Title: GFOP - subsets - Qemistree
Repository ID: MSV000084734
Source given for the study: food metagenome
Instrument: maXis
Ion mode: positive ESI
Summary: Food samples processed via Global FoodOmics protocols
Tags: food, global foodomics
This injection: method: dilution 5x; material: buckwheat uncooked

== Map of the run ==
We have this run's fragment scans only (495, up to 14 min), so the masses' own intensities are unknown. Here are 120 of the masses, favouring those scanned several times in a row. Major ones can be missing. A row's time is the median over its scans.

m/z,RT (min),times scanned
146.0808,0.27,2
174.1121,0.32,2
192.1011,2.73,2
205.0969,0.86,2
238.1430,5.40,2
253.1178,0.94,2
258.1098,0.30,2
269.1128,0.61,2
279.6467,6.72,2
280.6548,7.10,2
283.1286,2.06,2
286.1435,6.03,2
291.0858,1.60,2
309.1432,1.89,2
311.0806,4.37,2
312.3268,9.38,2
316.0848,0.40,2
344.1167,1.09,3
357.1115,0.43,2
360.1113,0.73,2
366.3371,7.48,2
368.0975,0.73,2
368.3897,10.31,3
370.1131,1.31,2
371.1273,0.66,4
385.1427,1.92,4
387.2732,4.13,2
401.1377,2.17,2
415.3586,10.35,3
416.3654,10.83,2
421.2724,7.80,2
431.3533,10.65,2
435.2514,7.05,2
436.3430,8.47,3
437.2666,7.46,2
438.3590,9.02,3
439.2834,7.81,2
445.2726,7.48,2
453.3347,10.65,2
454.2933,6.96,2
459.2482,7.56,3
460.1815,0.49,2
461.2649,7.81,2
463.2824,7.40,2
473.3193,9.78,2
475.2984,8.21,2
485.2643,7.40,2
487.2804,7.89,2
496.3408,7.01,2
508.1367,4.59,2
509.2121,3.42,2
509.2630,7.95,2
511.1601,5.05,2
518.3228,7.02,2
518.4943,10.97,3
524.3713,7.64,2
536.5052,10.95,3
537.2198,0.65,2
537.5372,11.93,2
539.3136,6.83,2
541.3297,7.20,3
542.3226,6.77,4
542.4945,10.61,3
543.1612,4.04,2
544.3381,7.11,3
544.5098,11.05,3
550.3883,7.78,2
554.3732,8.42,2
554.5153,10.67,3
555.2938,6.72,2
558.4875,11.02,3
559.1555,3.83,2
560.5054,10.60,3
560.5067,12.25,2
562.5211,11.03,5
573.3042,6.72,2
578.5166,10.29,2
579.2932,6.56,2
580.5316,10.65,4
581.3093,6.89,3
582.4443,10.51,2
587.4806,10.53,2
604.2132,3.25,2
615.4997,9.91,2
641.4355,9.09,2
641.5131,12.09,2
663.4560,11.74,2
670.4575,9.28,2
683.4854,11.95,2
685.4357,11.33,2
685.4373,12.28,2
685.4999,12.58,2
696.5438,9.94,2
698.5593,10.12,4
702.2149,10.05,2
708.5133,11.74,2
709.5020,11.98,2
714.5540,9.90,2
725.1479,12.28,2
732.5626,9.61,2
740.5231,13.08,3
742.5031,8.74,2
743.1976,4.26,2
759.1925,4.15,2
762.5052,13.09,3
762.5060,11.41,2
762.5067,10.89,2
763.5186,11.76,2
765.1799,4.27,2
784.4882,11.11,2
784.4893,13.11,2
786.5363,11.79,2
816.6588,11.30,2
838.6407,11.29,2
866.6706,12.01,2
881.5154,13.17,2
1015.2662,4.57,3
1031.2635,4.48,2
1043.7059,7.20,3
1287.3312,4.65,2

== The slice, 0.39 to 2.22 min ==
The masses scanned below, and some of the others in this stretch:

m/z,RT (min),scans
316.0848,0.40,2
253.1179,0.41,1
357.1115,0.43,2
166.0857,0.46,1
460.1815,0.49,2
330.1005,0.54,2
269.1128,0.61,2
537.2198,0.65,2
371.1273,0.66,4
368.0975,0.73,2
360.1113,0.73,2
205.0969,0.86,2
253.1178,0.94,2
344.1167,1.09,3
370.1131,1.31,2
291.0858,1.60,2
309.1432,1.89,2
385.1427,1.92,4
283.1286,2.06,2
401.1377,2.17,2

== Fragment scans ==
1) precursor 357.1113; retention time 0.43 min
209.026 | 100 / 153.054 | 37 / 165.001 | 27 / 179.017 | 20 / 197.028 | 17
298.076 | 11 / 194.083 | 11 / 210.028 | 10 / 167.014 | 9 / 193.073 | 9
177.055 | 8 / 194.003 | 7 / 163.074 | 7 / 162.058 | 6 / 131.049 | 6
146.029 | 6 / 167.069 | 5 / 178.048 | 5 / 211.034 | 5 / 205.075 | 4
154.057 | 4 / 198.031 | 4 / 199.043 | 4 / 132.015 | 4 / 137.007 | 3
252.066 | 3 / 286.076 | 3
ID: Ion C15H21N2O6S+, likely [M+H]+ of C15H20N2O6S; structure open. Estimated probability 0.87.
Assigned peaks:
- m/z 131.049 C9H7O+
- m/z 153.054 C8H9O3+
- m/z 162.058 C6H12NO2S+
- m/z 163.074 C10H11O2+
- m/z 165.001 C8H5O2S+
- m/z 167.069 C9H11O3+
- m/z 177.055 C10H9O3+
- m/z 179.017 C9H7O2S+
- m/z 194.083 C7H16NO3S+
- m/z 197.028 C9H9O3S+
- m/z 199.043 C9H11O3S+
- m/z 205.075 C14H9N2+
- m/z 209.026 C10H9O3S+
- m/z 211.034 C8H7N2O5+
- m/z 298.076 C13H16NO5S+ (loss of C2H5NO)

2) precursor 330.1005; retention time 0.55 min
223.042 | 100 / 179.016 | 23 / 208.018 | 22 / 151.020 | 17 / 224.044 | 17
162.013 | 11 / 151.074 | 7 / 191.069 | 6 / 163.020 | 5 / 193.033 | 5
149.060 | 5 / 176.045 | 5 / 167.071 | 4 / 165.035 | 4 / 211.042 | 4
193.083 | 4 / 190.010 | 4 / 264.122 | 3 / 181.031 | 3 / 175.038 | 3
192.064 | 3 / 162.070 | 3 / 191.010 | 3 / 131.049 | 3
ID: Best ion formula, uncertain: C14H20NO6S+. Estimated probability 0.87. Class: Organooxygen compounds. This scan alone may not settle the call.
Assigned peaks:
- m/z 149.060 C9H9O2+
- m/z 151.020 C8H7OS+
- m/z 151.074 C9H11O2+
- m/z 163.020 C9H7OS+
- m/z 167.071 C9H11O3+
- m/z 179.016 C9H7O2S+
- m/z 191.069 C11H11O3+
- m/z 223.042 C11H11O3S+

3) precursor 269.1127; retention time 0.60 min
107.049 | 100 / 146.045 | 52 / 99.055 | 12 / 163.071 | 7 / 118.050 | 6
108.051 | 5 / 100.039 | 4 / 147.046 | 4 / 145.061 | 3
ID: Ion C12H17N2O5+, likely [M+H]+ of C12H16N2O5; structure open. Estimated probability 1.00.
Assigned peaks:
- m/z 99.055 C4H7N2O+
- m/z 107.049 C7H7O+
- m/z 118.050 C4H8NO3+
- m/z 146.045 C5H8NO4+
- m/z 163.071 C5H11N2O4+

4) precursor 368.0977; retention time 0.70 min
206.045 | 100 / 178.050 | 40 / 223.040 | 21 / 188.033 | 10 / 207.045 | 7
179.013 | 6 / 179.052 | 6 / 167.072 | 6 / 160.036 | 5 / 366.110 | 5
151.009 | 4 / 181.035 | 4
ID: Ion C16H18NO9+, likely [M+H]+ of C16H17NO9; structure open. Estimated probability 0.96.
Chance of each structure for C16H17NO9 [M+H]+:
- 0.14 Xanthurenate-8-O-glucoside, O=C(O)c1cc(O)c2cccc(OC3OC(CO)C(O)C(O)C3O)c2n1
- 0.86 other
Assigned peaks:
- m/z 178.050 C9H8NO3+
- m/z 188.033 C10H6NO3+
- m/z 206.045 C10H8NO4+

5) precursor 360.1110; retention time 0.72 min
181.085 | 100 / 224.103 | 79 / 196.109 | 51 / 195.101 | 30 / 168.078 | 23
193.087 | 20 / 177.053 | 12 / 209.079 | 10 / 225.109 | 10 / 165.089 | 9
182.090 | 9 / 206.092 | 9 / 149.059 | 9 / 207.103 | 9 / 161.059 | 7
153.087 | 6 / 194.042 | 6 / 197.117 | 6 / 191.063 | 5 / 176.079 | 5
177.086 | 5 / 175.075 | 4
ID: No annotation.

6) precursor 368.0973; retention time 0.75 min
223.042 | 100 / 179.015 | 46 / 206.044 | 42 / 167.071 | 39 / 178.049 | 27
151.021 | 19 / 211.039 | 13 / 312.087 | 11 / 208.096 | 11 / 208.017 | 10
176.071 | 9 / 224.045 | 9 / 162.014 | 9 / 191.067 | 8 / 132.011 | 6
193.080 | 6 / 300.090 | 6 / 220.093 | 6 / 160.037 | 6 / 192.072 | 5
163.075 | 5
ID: The ion is C16H18NO9+. This scan alone may not settle the call. Much of the strong signal is not assigned to this ion.

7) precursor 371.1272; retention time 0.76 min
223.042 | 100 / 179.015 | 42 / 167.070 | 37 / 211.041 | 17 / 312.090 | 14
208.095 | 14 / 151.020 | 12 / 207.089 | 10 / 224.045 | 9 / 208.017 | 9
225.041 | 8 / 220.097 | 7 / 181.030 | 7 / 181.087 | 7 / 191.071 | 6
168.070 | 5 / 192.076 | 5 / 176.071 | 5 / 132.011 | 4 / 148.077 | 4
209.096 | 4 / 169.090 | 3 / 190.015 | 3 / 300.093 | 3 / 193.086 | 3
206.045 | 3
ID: Ion C16H23N2O6S+, likely [M+H]+ of C16H22N2O6S; structure open. Estimated probability 0.86.
Assigned peaks:
- m/z 132.011 C4H6NO2S+
- m/z 151.020 C8H7OS+
- m/z 167.070 C9H11O3+
- m/z 168.070 C5H14NO3S+
- m/z 176.071 C10H10NO2+
- m/z 179.015 C9H7O2S+
- m/z 181.087 C10H13O3+
- m/z 191.071 C11H11O3+
- m/z 211.041 C10H11O3S+
- m/z 220.097 C12H14NO3+
- m/z 223.042 C11H11O3S+
- m/z 312.090 C14H18NO5S+ (loss of C2H5NO)

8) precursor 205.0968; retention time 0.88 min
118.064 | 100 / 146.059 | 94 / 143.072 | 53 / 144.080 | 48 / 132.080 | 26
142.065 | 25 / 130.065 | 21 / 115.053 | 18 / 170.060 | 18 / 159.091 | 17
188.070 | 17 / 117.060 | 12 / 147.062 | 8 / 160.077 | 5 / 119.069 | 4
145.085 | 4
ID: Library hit: Tryptophan; C11H12N2O2; [M+H]+; NC(Cc1c[nH]c2ccccc12)C(=O)O.
Assigned peaks:
- m/z 115.053 C9H7+ (loss of C2H6N2O2)
- m/z 118.064 C8H8N+ (loss of C3H5NO2)
- m/z 130.065 C9H8N+ indolylmethyl (quinolinium)
- m/z 132.080 C9H10N+ (loss of C2H3NO2)
- m/z 142.065 C10H8N+ (loss of CH5NO2)
- m/z 144.080 C10H10N+ (loss of CH3NO2)
- m/z 146.059 C9H8NO+ (loss of C2H5NO)
- m/z 159.091 C10H11N2+ tryptophan immonium
- m/z 170.060 C11H8NO+ (loss of H2O + NH3)
- m/z 188.070 C11H10NO2+ (loss of NH3)

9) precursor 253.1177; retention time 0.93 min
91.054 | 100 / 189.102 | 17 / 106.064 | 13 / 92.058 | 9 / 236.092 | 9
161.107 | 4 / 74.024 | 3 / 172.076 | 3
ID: Ion C12H17N2O4+, likely [M+H]+ of C12H16N2O4; structure open. Estimated probability 0.94.
Chance of each structure for C12H16N2O4 [M+H]+:
- 0.18 NC(CC(O)C(=O)NCc1ccccc1)C(=O)O (in silico)
- 0.82 other
Assigned peaks:
- m/z 91.054 C7H7+
- m/z 106.064 C7H8N+
- m/z 189.102 C11H13N2O+ (loss of CH2O2 + H2O)
- m/z 236.092 C12H14NO4+ (loss of NH3)

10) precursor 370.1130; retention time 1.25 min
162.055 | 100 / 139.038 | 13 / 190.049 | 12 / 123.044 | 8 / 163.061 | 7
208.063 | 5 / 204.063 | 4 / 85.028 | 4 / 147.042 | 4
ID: Ion C16H20NO9+, likely [M+H]+ of C16H19NO9; structure open. Estimated probability 0.94.
Assigned peaks:
- m/z 85.028 C4H5O2+
- m/z 123.044 C7H7O2+
- m/z 139.038 C7H7O3+
- m/z 162.055 C9H8NO2+
- m/z 190.049 C10H8NO3+

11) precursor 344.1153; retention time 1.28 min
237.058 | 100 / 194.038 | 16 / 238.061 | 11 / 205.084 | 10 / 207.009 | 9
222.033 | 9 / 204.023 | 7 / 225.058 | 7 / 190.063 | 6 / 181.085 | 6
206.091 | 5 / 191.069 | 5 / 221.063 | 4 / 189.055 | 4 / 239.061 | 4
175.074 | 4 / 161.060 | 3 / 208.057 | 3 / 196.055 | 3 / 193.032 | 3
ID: Reads as calcium adduct ion (CaC17H22NO4+). Estimated probability 0.51.

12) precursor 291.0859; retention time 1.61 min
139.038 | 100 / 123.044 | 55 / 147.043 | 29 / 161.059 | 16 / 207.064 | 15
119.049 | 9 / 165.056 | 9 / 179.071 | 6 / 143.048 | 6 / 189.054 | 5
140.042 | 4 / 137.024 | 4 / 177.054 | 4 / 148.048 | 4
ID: [M+H]+, C15H14O6, Oc1cc(O)c2c(c1)OC(c1ccc(O)c(O)c1)C(O)C2, epicatechin [level 2] Ambiguous: 3`,4,4`,5,7-Pentahydroxyflavan (Oc1cc(O)c2c(c1)OC(c1ccc(O)c(O)c1)CC2O) fits too.
Assigned peaks:
- m/z 119.049 C8H7O+
- m/z 123.044 C7H7O2+
- m/z 137.024 C7H5O3+
- m/z 139.038 C7H7O3+
- m/z 143.048 C10H7O+
- m/z 147.043 C9H7O2+
- m/z 161.059 C10H9O2+
- m/z 177.054 C10H9O3+
- m/z 179.071 C10H11O3+
- m/z 189.054 C11H9O3+
- m/z 207.064 C11H11O4+ (loss of C4H4O2)

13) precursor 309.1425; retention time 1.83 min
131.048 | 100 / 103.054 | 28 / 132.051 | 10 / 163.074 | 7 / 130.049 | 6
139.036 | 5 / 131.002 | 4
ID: [M+H]+ of C15H20N2O5; probably COc1cc(C=CCNC(CCC(N)=O)C(=O)O)ccc1O or a near isomer. Estimated probability 0.87.
Chance of each structure for C15H20N2O5 [M+H]+:
- 0.36 COc1cc(C=CCNC(CCC(N)=O)C(=O)O)ccc1O
- 0.64 other
Assigned peaks:
- m/z 103.054 C8H7+
- m/z 130.049 C5H8NO3+
- m/z 131.048 C9H7O+
- m/z 163.074 C10H11O2+

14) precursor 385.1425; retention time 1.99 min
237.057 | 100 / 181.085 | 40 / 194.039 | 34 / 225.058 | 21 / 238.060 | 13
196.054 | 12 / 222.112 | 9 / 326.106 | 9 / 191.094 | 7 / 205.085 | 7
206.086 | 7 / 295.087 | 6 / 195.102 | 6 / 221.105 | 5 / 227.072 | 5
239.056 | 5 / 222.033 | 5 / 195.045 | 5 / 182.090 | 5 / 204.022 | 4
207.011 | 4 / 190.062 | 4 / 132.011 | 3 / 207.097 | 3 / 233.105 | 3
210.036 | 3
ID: Best ion formula, uncertain: C17H25N2O6S+. Estimated probability 0.72.
Assigned peaks:
- m/z 181.085 C10H13O3+
- m/z 195.102 C11H15O3+
- m/z 205.085 C12H13O3+
- m/z 207.011 C10H7O3S+
- m/z 222.112 C12H16NO3+
- m/z 225.058 C11H13O3S+
- m/z 227.072 C11H15O3S+
- m/z 237.057 C12H13O3S+
- m/z 326.106 C15H20NO5S+ (loss of C2H5NO)

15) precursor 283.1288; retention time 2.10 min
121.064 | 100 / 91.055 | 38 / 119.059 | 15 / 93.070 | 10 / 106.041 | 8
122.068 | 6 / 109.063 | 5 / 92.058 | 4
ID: Ranked ion formulas (unconfirmed): C13H19N2O5+, score 0.70. The first would be C13H18N2O5 as [M+H]+. Assuming C13H19N2O5+: fragment formulas: 121.064 C8H9O+, 119.059 C7H7N2+, 93.070 C7H9+, 91.055 C7H7+.

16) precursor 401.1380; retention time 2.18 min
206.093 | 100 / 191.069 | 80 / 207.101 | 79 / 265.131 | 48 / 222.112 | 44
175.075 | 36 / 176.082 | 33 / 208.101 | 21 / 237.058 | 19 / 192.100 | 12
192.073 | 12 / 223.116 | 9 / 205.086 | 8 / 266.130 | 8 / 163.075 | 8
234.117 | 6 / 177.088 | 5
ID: Ranked ion formulas (unconfirmed): C17H25N2O7S+, score 0.13.

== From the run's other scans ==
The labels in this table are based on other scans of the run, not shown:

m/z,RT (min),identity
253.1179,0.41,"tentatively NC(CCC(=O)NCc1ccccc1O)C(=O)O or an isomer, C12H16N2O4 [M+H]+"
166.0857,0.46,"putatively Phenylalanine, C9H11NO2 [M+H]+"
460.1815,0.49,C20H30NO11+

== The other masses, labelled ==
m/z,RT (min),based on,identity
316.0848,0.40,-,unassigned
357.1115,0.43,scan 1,probably C15H20N2O6S [M+H]+
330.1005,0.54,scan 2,tentatively C14H20NO6S+
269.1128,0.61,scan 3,probably C12H16N2O5 [M+H]+
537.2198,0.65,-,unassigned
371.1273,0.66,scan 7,probably C16H22N2O6S [M+H]+
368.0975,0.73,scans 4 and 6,probably C16H17NO9 [M+H]+
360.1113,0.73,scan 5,unassigned
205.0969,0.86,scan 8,"putatively Tryptophan, C11H12N2O2 [M+H]+"
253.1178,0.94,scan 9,probably C12H16N2O4 [M+H]+
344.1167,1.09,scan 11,probably a calcium adduct ion
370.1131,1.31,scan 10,probably C16H19NO9 [M+H]+
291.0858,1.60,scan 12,"putatively epicatechin or an isomer, C15H14O6 [M+H]+"
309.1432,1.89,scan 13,"likely COc1cc(C=CCNC(CCC(N)=O)C(=O)O)ccc1O or an isomer, C15H20N2O5 [M+H]+"
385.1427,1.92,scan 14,tentatively C17H25N2O6S+
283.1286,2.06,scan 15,unassigned
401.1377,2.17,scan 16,unassigned